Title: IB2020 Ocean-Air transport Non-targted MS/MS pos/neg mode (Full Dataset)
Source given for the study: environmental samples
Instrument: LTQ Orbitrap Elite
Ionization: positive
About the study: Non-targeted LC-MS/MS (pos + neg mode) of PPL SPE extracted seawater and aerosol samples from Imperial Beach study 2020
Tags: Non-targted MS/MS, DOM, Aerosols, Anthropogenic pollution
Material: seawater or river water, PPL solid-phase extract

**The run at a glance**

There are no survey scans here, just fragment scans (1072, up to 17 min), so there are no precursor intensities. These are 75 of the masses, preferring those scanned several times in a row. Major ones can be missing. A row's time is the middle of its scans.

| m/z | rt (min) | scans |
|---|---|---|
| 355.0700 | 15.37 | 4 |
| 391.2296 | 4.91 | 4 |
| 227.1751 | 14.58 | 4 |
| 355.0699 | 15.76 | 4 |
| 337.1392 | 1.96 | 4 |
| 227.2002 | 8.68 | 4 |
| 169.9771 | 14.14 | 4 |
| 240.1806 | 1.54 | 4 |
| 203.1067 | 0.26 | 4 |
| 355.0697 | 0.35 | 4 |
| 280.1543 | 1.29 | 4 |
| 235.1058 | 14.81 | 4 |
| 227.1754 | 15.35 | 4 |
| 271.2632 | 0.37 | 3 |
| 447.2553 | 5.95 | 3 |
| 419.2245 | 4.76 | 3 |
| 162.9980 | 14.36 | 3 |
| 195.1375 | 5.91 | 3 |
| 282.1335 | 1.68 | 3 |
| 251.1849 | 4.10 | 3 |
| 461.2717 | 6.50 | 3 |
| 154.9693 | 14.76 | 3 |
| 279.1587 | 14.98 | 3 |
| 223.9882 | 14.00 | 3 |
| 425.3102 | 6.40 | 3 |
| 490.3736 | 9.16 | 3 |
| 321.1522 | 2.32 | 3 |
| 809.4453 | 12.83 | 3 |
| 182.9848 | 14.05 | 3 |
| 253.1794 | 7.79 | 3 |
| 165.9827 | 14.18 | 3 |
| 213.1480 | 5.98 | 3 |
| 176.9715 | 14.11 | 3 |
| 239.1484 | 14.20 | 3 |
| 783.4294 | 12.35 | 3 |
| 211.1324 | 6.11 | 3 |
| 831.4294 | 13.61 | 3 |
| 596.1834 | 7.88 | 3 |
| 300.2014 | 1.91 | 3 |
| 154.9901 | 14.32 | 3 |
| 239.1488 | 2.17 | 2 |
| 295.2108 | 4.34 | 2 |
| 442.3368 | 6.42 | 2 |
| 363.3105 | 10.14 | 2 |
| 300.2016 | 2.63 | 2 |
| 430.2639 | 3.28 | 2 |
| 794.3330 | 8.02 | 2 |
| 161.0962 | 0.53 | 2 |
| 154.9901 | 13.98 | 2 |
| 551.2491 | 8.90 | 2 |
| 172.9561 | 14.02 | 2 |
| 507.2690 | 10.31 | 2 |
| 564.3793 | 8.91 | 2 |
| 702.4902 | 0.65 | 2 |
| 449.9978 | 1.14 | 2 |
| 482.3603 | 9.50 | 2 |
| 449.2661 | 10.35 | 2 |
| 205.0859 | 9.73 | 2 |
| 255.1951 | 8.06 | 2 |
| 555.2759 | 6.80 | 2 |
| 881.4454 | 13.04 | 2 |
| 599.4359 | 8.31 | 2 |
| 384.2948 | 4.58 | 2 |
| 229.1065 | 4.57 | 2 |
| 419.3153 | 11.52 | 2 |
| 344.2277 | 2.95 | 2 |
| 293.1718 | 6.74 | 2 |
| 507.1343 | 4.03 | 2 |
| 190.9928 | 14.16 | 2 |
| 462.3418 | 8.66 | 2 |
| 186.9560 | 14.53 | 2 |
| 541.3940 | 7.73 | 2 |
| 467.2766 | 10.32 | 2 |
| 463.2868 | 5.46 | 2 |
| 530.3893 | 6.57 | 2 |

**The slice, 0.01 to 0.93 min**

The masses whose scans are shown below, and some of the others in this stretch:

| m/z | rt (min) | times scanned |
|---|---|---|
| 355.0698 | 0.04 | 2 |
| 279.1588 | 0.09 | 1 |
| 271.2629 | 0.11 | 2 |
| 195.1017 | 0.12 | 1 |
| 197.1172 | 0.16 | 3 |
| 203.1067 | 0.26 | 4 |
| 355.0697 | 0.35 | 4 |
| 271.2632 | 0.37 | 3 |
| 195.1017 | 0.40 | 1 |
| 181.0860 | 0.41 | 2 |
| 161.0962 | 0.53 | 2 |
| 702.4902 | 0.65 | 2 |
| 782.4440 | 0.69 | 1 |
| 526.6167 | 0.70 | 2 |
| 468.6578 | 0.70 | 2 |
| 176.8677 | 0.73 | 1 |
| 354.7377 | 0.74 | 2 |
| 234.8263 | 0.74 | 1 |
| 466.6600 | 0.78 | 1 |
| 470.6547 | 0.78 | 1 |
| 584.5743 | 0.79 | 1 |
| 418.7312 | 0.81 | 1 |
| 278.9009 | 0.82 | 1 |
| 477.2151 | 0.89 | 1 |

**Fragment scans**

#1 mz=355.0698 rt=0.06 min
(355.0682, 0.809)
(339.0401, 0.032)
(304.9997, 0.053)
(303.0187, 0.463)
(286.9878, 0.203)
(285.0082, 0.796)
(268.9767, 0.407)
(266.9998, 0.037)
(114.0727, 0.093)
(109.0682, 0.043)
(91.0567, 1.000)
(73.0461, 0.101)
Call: Reads as siloxane background ion. This scan alone may not settle the call.

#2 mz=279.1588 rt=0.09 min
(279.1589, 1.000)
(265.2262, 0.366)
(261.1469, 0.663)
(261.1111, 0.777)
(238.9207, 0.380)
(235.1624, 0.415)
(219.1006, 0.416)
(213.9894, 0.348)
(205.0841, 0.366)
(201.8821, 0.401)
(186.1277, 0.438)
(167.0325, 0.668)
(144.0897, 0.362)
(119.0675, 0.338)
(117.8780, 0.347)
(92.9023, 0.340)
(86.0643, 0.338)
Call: Tentative composition C16H23O4+.

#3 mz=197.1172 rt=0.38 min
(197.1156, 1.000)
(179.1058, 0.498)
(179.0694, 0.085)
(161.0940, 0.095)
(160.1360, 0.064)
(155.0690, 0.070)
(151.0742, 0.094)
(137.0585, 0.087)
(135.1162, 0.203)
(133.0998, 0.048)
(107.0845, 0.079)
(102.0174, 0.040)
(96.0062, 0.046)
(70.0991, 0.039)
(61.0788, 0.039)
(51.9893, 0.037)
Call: Likely Loliolide, CC1(C)CC(O)CC2(C)OC(=O)C=C12 or a close isomer (C11H16O3, [M+H]+).
Ranked candidates for C11H16O3 [M+H]+:
- Loliolide, CC1(C)CC(O)CC2(C)OC(=O)C=C12, p=44%
- other, p=56%
Peak assignments:
- 107.0845: C8H11+ (C3H6O3 lost)
- 133.0998: C10H13+ (CH2O2 + H2O lost)
- 135.1162: C10H15+ (CH2O3 lost)
- 137.0585: C8H9O2+ (C3H8O lost)
- 151.0742: C9H11O2+ (C2H6O lost)
- 155.0690: C8H11O3+ (C3H6 lost)
- 179.1058: C11H15O2+ (H2O lost)
- 197.1156: C11H17O3+ (precursor)

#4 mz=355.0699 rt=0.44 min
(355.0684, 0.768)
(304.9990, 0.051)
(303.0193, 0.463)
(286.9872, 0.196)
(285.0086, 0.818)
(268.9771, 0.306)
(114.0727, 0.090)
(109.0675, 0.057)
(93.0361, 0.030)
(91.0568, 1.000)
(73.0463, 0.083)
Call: Reads as siloxane background ion. This scan alone may not settle the call.

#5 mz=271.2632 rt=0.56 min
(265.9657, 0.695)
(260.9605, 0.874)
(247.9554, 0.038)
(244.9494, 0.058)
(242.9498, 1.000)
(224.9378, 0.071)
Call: The ion is C17H35O2+. This scan alone may not settle the call. Some main peaks are unassigned, so the spectrum may be mixed.

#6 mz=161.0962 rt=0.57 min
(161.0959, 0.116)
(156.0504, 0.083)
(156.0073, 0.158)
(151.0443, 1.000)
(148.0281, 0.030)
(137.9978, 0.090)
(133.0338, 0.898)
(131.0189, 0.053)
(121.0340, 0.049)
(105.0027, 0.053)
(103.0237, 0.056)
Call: Tentative composition C11H13O+. Another ion of the same compound would help confirm this.

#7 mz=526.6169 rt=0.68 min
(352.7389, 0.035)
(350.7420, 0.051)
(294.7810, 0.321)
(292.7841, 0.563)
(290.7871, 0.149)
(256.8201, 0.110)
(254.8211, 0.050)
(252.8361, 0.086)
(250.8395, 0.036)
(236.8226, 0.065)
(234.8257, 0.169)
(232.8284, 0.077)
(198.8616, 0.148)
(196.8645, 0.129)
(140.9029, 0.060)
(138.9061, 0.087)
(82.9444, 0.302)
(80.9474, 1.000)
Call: Reads as inorganic or metal-containing ion.

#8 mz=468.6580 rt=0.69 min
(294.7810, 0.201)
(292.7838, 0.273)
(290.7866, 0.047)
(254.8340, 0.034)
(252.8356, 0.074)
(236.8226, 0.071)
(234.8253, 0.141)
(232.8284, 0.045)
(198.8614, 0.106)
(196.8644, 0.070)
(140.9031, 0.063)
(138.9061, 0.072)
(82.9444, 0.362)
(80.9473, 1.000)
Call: Reads as inorganic or metal-containing ion.

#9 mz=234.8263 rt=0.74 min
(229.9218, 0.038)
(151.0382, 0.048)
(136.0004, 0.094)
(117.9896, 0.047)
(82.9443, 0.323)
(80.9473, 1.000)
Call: Reads as inorganic or metal-containing ion.

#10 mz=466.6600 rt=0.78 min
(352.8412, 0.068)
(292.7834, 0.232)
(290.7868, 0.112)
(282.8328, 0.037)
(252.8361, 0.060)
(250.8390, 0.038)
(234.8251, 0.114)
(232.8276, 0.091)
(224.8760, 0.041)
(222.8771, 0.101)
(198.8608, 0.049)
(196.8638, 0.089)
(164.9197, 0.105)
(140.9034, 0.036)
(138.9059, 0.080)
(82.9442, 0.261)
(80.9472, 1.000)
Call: Reads as inorganic or metal-containing ion.

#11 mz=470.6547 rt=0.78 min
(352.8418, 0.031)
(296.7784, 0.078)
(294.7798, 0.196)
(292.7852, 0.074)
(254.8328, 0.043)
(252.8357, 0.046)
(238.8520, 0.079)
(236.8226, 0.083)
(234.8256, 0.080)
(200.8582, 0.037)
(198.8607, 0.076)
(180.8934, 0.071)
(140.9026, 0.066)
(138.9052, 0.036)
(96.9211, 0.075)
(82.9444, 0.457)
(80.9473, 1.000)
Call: Reads as inorganic or metal-containing ion.

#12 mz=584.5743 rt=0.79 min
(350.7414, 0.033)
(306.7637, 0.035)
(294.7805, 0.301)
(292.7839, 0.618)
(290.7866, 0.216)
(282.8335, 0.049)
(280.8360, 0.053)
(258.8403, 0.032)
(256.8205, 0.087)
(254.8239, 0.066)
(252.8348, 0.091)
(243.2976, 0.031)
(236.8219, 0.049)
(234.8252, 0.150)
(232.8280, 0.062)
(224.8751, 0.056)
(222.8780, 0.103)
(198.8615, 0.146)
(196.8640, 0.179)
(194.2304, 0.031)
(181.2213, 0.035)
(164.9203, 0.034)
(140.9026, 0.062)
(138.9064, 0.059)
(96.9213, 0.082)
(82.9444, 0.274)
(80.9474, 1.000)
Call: Reads as inorganic or metal-containing ion.

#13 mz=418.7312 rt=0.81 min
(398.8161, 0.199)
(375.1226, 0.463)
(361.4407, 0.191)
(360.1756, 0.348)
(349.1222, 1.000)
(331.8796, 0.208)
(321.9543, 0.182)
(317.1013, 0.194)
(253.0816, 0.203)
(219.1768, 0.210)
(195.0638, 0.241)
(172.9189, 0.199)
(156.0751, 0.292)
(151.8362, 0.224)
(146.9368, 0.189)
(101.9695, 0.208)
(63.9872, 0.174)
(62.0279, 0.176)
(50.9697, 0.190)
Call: Reads as inorganic or metal-containing ion. This scan alone may not settle the call.

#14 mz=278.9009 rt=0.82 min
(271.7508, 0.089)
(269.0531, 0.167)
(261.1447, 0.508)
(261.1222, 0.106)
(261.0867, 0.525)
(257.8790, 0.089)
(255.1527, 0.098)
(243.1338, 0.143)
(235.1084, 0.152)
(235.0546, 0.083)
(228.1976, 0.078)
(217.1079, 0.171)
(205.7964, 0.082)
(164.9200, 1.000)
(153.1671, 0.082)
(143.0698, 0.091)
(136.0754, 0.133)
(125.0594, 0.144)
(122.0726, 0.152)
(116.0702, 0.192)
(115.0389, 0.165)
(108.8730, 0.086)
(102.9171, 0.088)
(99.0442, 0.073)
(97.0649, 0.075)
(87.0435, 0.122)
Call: Not annotated.

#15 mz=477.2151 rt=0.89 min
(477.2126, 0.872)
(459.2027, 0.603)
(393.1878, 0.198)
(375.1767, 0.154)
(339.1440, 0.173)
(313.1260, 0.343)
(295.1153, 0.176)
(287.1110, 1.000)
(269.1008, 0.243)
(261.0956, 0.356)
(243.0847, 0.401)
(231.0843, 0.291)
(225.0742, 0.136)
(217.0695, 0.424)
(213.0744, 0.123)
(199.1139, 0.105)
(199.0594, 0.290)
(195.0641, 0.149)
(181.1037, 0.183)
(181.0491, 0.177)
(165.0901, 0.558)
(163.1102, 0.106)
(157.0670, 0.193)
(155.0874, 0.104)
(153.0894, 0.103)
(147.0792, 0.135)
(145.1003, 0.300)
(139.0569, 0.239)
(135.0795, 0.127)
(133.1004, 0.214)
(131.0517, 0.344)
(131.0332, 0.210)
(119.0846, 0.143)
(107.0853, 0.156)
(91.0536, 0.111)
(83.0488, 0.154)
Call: Precursor loses H2O to 459.2027. Low-mass fragments fit 145.1003 C11H13+, 135.0795 C9H11O+, 133.1004 C10H13+, 131.0332 C5H7O4+, 119.0846 C9H11+, 107.0853 C8H11+, 91.0536 C7H7+, 83.0488 C5H7O+. Formula candidates: C22H37O9S+, score 0.24.

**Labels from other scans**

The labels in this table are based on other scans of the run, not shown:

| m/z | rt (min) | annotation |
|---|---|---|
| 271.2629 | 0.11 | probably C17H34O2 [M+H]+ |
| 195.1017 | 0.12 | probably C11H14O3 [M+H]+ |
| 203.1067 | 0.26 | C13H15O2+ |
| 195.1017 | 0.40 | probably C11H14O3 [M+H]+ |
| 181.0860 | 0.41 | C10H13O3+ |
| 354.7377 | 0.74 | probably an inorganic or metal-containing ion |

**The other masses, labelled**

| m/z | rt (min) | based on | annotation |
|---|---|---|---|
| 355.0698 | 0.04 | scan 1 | probably a siloxane background ion |
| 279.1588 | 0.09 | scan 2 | tentatively C16H23O4+ |
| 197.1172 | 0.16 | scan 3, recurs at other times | likely Loliolide or an isomer, C11H16O3 [M+H]+ (perhaps background, or a peak's tail) |
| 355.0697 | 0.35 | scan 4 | probably a siloxane background ion |
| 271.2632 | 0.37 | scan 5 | probably C17H35O2+ (the spectrum may be mixed) |
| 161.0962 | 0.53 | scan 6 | tentatively C11H13O+ |
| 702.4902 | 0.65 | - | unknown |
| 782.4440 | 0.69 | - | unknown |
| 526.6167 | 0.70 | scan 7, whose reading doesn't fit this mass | unknown |
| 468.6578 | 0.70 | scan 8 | probably an inorganic or metal-containing ion |
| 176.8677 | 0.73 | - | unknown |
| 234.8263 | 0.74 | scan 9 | probably an inorganic or metal-containing ion |
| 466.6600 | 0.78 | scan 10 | probably an inorganic or metal-containing ion |
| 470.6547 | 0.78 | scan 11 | probably an inorganic or metal-containing ion |
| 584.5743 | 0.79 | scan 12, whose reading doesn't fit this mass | unknown |
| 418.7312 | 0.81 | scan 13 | probably an inorganic or metal-containing ion |
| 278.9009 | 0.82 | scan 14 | unknown |
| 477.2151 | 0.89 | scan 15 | unknown |